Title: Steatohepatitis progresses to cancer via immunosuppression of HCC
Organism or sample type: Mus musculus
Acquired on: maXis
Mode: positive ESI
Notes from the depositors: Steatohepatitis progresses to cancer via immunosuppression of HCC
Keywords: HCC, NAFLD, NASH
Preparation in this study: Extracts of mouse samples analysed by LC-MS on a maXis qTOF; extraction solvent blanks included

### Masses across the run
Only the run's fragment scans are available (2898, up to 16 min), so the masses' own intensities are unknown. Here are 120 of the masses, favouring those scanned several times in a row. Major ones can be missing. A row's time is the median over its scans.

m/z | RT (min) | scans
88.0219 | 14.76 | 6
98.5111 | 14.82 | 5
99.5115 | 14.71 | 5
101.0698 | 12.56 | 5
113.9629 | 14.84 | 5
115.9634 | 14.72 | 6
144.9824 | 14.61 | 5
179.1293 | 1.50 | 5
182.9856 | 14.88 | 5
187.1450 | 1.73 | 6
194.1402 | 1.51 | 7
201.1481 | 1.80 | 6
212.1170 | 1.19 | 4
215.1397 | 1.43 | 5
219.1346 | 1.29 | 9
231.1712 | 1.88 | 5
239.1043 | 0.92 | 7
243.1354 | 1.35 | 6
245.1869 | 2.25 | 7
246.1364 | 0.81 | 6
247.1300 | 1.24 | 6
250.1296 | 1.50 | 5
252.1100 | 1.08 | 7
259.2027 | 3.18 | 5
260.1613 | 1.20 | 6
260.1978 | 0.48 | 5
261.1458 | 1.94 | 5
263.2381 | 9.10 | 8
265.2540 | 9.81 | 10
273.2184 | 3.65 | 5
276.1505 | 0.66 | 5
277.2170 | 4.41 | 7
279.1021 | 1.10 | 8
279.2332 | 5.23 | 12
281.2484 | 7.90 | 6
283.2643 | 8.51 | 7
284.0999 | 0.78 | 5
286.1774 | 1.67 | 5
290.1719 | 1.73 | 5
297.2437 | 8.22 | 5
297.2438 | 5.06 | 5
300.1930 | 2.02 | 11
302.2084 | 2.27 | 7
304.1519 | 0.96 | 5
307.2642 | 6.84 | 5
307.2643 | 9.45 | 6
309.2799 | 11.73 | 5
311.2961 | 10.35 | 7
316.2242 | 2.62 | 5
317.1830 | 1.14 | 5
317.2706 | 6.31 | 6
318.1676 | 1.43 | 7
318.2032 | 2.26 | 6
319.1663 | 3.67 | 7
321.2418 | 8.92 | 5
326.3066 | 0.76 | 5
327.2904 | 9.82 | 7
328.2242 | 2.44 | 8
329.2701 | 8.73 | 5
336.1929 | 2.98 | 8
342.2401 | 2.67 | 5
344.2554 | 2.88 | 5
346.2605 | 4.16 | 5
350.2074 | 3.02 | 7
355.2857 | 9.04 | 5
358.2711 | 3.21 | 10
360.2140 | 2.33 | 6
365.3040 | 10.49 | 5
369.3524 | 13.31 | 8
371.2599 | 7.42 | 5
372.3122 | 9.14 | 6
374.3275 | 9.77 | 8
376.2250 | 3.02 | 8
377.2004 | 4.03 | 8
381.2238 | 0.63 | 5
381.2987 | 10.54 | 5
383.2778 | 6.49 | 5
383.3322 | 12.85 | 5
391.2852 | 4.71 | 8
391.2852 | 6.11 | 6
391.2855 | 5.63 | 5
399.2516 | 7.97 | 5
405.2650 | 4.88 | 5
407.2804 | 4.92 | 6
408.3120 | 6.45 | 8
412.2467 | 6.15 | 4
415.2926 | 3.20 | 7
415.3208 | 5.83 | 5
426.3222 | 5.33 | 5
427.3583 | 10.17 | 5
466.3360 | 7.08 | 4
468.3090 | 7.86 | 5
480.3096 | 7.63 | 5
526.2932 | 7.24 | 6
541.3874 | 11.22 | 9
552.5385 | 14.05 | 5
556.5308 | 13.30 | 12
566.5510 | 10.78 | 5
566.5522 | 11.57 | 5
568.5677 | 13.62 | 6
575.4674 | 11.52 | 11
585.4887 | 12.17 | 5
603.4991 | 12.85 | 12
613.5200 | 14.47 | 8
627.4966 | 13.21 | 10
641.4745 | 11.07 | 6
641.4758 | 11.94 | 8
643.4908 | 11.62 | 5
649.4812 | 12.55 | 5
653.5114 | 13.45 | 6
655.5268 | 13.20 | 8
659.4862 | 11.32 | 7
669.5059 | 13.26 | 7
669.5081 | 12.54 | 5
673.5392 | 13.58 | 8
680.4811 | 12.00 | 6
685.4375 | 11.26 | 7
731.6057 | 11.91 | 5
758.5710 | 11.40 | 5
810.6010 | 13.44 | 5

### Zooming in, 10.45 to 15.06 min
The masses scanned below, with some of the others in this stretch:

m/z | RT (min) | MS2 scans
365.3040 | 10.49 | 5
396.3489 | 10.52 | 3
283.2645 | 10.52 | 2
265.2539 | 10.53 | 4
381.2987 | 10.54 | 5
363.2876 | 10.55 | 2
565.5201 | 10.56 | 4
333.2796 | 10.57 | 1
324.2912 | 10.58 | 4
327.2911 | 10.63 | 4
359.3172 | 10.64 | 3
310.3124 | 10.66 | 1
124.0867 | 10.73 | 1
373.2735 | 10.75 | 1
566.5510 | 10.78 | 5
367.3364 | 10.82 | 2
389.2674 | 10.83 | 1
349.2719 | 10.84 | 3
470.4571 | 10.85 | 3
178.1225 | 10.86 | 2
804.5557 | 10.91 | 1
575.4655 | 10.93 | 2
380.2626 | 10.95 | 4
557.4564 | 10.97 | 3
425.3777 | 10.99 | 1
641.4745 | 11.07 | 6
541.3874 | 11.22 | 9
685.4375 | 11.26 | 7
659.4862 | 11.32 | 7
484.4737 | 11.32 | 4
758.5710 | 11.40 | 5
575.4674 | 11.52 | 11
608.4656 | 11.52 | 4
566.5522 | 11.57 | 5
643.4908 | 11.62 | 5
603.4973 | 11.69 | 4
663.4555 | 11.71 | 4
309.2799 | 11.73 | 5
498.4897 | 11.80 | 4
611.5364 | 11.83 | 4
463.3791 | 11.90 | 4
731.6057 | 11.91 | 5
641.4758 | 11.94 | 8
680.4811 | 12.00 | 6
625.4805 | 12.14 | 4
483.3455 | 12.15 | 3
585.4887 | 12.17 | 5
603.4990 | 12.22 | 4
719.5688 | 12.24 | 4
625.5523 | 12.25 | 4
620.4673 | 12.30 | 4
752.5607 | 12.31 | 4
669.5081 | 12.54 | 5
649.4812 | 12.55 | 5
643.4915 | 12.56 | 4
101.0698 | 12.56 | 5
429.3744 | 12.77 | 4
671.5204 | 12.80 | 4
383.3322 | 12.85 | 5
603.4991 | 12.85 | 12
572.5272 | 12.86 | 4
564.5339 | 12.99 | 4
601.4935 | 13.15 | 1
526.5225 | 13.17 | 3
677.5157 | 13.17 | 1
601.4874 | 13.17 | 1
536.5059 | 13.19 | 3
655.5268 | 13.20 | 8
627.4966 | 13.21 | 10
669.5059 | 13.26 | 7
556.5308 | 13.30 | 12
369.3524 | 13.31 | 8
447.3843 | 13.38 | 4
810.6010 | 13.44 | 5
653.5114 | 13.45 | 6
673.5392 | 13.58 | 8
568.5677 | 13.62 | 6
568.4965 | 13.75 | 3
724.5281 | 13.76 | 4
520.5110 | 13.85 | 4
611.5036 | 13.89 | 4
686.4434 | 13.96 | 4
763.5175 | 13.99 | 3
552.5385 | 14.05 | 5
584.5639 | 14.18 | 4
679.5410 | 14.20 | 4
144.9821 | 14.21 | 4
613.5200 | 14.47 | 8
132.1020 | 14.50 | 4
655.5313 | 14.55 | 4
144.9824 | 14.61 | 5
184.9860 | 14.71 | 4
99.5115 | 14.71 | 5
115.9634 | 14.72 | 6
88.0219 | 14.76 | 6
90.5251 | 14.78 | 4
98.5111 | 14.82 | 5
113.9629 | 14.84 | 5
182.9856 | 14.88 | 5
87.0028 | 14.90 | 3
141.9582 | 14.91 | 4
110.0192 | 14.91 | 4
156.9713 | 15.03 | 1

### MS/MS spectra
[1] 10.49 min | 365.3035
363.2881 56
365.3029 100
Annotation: The ion is C21H42NaO3+. Another ion of the same compound would help confirm this.

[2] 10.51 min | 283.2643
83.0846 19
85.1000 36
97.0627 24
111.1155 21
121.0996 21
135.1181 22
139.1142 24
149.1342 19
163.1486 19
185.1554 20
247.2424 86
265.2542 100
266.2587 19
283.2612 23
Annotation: The ion is C18H35O2+. A better scan would help confirm this.

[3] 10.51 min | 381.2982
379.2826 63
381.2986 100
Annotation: The ion is C21H42NaO4+. Another ion of the same compound would help confirm this.

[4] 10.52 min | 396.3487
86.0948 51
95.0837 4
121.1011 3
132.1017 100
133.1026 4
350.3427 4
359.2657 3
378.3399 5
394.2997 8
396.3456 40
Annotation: Tentatively the lipid FA 18:1 amide of leucine (C24H45NO3, [M+H]+). A better scan would help confirm this. Estimated probability 0.69.
Peak formulas, by exact mass:
  m/z 132.1017 C6H14NO2+
  m/z 350.3427 C23H44NO+ loss of CH2O2
  m/z 396.3456 C24H46NO3+ (precursor)

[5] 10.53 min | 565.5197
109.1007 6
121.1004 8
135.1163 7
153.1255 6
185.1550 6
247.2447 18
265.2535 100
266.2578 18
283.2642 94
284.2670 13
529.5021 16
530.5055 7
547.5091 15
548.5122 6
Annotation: The ion is C36H69O4+. A better scan would help confirm this.

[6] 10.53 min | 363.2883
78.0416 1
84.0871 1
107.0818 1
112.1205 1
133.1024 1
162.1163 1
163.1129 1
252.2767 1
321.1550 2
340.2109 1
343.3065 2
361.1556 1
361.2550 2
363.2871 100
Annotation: Best ion formula, uncertain: C21H40NaO3+. Another ion of the same compound would help confirm this.

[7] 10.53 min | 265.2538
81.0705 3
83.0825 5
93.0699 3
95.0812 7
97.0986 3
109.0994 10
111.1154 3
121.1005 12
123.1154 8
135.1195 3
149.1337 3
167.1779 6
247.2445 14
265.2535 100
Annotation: The ion is C18H33O+.

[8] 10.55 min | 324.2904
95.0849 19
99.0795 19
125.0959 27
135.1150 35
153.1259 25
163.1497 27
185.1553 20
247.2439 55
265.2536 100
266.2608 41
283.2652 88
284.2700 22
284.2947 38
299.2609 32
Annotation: Best ion formula, uncertain: C20H38NO2+. A better scan would help confirm this.

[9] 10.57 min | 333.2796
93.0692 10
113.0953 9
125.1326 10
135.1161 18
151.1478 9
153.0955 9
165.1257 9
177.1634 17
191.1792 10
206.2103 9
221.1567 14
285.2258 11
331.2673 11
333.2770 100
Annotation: Small ions: 151.1478 C11H19+, 135.1161 C10H15+, 125.1326 C9H17+, 93.0692 C7H9+. No formula scored well. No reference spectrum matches.

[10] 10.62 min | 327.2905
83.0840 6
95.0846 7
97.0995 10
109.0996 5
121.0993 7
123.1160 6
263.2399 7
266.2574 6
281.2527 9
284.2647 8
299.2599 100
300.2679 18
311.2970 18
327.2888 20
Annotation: Best ion formula, uncertain: C20H39O3+. A better scan would help confirm this.

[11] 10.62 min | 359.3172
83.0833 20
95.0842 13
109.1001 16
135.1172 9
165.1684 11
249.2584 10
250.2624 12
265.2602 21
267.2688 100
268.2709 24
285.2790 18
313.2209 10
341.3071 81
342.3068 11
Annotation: Ion C21H43O4+, likely [M+H]+ of C21H42O4; structure open.

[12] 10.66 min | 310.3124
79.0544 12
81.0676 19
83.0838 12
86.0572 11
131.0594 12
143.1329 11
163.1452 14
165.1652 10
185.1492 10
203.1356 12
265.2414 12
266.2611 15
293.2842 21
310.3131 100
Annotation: Neutral losses: NH3 to 293.2842. Small ions: 79.0544 C6H7+. No formula scored well. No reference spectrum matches.

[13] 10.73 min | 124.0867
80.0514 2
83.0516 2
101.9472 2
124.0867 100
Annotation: The ion is C6H10N3+. A better scan would help confirm this.

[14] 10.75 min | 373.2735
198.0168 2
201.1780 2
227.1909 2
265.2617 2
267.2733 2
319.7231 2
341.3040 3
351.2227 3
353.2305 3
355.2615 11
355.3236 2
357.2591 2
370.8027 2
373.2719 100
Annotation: Best ion formula, uncertain: C24H37O3+.

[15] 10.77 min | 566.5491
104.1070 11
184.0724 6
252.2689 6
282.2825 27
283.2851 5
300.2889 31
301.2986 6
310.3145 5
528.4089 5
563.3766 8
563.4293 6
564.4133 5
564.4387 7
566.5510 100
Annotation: The ion is C36H72NO3+. A better scan would help confirm this.

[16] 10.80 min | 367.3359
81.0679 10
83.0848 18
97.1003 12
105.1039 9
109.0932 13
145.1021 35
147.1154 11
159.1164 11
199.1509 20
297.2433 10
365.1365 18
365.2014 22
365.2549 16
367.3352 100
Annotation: Best ion formula, uncertain: C27H43+. A better scan would help confirm this.

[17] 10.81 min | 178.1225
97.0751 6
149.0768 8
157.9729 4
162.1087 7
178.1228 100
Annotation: Best ion formula, uncertain: C11H16NO+.

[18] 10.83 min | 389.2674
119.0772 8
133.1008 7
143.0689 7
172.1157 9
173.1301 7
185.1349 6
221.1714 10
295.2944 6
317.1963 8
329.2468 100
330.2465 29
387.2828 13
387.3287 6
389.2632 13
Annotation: Ion C22H38NaO4+, likely [M+Na]+ of C22H38O4; structure open. Estimated probability 0.80. Likely class: Prenol lipids.
Peak formulas, by exact mass:
  m/z 133.1008 C10H13+
  m/z 329.2468 C22H33O2+
  m/z 389.2632 C22H38NaO4+ (precursor)

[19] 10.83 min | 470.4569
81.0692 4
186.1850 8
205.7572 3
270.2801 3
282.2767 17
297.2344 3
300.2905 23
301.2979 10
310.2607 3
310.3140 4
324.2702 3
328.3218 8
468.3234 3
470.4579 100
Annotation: Tentatively the lipid Cer 29:0;O2 (C29H59NO3, [M+H]+). Estimated probability 0.53.
Peak formulas, by exact mass:
  m/z 81.0692 C6H9+
  m/z 186.1850 C11H24NO+
  m/z 300.2905 C18H38NO2+ loss of C11H22O
  m/z 328.3218 C20H42NO2+ loss of C9H18O
  m/z 470.4579 C29H60NO3+ (precursor)

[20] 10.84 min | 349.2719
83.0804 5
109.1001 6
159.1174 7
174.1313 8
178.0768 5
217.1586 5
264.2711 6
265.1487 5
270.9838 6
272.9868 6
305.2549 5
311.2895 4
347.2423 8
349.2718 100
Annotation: The ion is C20H38NaO3+. Another ion of the same compound would help confirm this.

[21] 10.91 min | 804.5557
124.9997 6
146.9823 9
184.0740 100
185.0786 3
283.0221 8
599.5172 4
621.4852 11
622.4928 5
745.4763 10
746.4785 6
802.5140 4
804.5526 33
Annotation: The ion is C46H79NO8P+. A better scan would help confirm this.

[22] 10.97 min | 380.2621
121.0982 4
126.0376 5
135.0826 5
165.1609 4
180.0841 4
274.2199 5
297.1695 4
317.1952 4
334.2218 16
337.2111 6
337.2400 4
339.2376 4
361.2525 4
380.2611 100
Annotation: No formula scored well. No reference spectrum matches.

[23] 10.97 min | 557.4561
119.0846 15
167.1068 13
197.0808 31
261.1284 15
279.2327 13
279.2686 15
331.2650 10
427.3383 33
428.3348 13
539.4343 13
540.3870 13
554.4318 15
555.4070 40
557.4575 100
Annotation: Best ion formula, uncertain: C36H61O4+. A better scan would help confirm this.

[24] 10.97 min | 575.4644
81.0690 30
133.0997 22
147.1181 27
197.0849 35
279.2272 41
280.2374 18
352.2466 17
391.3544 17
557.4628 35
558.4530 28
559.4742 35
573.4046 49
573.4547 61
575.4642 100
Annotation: Small ions: 81.0690 C6H9+. No formula scored well. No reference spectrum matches.

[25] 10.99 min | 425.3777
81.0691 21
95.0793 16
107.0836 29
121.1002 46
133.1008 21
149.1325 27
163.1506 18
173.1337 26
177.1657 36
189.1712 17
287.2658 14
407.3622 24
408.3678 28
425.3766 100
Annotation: Best ion formula, uncertain: C30H49O+. Much of the strong signal is not assigned to this ion.

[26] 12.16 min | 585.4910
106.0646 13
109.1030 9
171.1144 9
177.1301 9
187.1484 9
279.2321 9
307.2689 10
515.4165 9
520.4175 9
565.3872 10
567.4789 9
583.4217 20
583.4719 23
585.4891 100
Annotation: Best ion formula, uncertain: C38H65O4+. A better scan would help confirm this.

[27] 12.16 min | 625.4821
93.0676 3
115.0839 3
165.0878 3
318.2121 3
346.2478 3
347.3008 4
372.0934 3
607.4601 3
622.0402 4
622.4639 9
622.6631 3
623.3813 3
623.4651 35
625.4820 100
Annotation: Best ion formula, uncertain: C40H65O5+. A better scan would help confirm this.

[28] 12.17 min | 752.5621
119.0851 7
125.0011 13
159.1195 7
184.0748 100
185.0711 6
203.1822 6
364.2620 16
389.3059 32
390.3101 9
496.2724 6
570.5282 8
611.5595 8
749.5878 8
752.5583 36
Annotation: Best ion formula, uncertain: C43H79NO7P+.
Peak formulas, by exact mass:
  m/z 119.0851 C9H11+
  m/z 184.0748 C12H10NO+
  m/z 389.3059 C25H41O3+
  m/z 752.5583 C43H79NO7P+ (precursor)

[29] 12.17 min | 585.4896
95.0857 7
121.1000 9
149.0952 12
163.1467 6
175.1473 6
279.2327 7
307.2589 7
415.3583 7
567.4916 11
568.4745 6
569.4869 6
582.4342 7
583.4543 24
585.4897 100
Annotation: Best ion formula, uncertain: C38H65O4+.

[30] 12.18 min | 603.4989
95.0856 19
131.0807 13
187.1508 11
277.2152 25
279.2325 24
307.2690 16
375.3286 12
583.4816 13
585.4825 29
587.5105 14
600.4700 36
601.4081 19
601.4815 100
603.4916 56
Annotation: Small ions: 131.0807 C5H11N2O2+, 95.0856 C7H11+. No formula scored well. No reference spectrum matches.

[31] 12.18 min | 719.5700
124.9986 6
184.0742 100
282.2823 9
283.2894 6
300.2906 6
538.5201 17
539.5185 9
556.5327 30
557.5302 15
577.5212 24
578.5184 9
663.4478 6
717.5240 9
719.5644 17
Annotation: Best ion formula, uncertain: C39H80N2O7P+. A better scan would help confirm this.

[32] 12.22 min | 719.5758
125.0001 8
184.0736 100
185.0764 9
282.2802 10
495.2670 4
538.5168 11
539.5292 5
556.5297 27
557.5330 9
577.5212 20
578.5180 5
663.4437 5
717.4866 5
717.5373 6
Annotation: Tentatively the lipid SM 34:1;O3 (C39H79N2O7P, [M+H]+). Estimated probability 0.68.
Peak formulas, by exact mass:
  m/z 125.0001 C2H6O4P+
  m/z 184.0736 C5H15NO4P+
  m/z 538.5168 C34H68NO3+ loss of C5H12NO4P
  m/z 556.5297 C34H70NO4+ loss of C5H10NO3P

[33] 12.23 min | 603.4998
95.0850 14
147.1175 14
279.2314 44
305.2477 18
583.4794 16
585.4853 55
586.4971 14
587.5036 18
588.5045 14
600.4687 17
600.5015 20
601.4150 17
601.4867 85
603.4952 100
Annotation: Best ion formula, uncertain: C38H67O5+.

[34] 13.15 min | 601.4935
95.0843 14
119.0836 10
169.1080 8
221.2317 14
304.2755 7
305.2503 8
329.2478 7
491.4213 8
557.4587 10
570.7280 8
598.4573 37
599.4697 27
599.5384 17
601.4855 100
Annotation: Small ions: 169.1080 C7H13N4O+. No formula scored well. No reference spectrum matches.

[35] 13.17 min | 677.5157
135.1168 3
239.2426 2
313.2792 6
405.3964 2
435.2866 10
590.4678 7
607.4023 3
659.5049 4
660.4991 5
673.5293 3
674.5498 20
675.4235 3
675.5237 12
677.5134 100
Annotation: Best ion formula, uncertain: C42H70NaO5+. Another ion of the same compound would help confirm this.

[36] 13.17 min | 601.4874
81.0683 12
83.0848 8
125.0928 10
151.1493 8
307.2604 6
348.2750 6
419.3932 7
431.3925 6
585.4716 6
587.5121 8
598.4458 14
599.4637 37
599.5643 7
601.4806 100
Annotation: Small ions: 83.0848 C6H11+. No formula scored well. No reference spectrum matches.

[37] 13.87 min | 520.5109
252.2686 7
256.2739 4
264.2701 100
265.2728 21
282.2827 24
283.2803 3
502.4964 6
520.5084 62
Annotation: Fragments are those of a ceramide. Mass fits Cer 18:1;O2/16:0, C34H67NO3, as [M+H-H2O]+. Double-bond positions are not determined.
Peak formulas, by exact mass:
  m/z 252.2686 C17H34N+
  m/z 502.4964 C34H64NO+ loss of H2O
  m/z 520.5084 C34H66NO2+ (precursor)

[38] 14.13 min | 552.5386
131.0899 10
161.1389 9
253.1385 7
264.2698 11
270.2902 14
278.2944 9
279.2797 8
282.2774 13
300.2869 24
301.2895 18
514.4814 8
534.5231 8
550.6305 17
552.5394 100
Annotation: [M+H]+ of Cer 18:1;O2/17:0, C35H69NO3 (rule-based lipid annotation).
Peak formulas, by exact mass:
  m/z 282.2774 C18H36NO+
  m/z 301.2895 C22H37+
  m/z 534.5231 C35H68NO2+ loss of H2O
  m/z 552.5394 C35H70NO3+ (precursor)

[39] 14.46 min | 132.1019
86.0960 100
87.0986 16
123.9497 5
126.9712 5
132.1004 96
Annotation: Ion C6H14NO2+, likely [M+H]+ of C6H13NO2; structure open. Estimated probability 0.95. Likely class: Carboxylic acids and derivatives.
Peak formulas, by exact mass:
  m/z 86.0960 C5H12N+ loss of CH2O2
  m/z 132.1004 C6H14NO2+ (precursor)
Candidates for C6H13NO2 [M+H]+, with the chance of each:
  0.27 Leucine, CC(C)CC(N)C(=O)O
  0.73 not listed

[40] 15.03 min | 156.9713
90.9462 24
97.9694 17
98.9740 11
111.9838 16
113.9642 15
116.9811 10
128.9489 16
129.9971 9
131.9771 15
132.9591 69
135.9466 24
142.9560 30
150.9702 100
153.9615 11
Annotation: Reads as inorganic or metal-containing ion. Estimated probability 0.65.

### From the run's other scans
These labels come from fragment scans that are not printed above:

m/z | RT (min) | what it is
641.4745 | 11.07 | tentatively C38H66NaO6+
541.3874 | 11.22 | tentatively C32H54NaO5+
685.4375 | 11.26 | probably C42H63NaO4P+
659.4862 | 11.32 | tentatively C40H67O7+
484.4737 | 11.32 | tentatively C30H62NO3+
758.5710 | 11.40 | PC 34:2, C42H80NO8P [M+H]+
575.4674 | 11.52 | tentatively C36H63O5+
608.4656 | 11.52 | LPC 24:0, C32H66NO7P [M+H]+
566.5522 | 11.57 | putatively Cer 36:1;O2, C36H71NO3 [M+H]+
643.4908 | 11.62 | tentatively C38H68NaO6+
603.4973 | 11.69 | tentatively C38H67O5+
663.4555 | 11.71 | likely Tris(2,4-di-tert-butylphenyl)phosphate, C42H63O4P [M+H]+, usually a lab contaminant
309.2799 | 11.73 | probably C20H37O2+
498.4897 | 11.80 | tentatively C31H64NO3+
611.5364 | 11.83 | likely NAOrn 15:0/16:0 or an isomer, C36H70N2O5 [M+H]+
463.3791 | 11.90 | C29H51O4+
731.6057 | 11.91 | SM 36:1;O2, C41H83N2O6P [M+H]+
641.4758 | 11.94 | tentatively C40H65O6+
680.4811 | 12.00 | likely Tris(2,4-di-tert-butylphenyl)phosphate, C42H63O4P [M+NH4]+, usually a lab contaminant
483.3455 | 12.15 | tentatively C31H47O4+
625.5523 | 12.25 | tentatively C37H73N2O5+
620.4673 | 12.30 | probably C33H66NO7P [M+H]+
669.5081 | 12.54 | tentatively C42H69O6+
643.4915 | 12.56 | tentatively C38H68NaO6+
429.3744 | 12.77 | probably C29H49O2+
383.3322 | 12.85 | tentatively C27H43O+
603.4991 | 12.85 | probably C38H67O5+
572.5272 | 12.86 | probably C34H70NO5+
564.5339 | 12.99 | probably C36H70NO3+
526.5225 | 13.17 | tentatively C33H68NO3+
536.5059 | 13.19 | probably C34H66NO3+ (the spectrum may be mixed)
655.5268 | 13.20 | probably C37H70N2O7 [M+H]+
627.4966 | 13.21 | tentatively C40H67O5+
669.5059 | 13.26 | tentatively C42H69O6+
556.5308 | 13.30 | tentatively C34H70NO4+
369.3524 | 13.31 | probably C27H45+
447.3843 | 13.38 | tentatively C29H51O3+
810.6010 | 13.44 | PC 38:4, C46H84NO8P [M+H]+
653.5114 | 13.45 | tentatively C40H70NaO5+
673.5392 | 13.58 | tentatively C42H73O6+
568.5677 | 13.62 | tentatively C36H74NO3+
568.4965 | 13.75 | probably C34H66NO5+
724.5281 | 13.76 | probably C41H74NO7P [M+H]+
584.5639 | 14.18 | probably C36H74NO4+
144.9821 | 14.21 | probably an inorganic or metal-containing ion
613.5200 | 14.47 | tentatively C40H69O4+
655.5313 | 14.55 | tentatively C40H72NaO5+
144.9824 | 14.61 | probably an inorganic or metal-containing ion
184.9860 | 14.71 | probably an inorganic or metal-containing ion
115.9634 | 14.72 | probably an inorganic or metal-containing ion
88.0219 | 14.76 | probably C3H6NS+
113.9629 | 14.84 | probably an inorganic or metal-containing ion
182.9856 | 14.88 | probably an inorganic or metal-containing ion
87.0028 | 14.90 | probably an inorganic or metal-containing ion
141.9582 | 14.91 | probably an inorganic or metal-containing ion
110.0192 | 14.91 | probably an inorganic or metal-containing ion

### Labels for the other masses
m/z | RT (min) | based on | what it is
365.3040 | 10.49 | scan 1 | probably C21H42NaO3+
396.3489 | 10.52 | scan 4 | tentatively FA 18:1 amide of leucine, C24H45NO3 [M+H]+
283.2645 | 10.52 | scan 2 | probably C18H35O2+
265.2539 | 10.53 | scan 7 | probably C18H33O+
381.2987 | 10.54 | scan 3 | probably C21H42NaO4+
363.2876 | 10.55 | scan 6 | tentatively C21H40NaO3+
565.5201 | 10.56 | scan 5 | probably C36H69O4+
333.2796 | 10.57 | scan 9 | unassigned
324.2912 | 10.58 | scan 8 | tentatively C20H38NO2+
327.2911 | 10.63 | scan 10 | tentatively C20H39O3+
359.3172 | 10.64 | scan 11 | probably C21H42O4 [M+H]+
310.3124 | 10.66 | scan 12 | unassigned
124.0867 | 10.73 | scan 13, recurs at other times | probably C6H10N3+ (perhaps background, or a peak's tail)
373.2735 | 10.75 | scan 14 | tentatively C24H37O3+
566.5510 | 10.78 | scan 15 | probably C36H72NO3+
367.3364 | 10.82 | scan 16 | tentatively C27H43+
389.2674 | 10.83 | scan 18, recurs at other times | probably C22H38O4 [M+Na]+ (perhaps background, or a peak's tail)
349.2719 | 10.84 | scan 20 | probably C20H38NaO3+
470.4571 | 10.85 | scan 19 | tentatively Cer 29:0;O2, C29H59NO3 [M+H]+
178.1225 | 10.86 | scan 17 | tentatively C11H16NO+
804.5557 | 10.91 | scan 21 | probably C46H79NO8P+
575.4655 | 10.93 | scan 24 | unassigned
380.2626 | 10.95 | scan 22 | unassigned
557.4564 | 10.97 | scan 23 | tentatively C36H61O4+
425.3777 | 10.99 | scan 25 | tentatively C30H49O+ (the spectrum may be mixed)
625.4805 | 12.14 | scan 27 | tentatively C40H65O5+
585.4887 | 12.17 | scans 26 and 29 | tentatively C38H65O4+
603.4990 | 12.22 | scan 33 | tentatively C38H67O5+
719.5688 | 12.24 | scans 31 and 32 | tentatively SM 34:1;O3, C39H79N2O7P [M+H]+
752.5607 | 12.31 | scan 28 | tentatively C43H79NO7P+
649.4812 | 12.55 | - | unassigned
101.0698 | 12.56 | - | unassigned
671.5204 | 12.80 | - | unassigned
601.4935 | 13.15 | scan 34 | unassigned
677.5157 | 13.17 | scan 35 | tentatively C42H70NaO5+
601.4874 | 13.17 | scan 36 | unassigned
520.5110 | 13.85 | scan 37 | Cer 18:1;O2/16:0, C34H67NO3 [M+H-H2O]+
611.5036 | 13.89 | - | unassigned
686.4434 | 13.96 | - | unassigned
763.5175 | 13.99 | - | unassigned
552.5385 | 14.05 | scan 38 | Cer 18:1;O2/17:0, C35H69NO3 [M+H]+
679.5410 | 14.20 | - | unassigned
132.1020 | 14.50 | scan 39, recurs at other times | probably C6H13NO2 [M+H]+ (perhaps background, or a peak's tail)
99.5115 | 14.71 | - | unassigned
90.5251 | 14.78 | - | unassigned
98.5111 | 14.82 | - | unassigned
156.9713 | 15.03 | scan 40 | probably an inorganic or metal-containing ion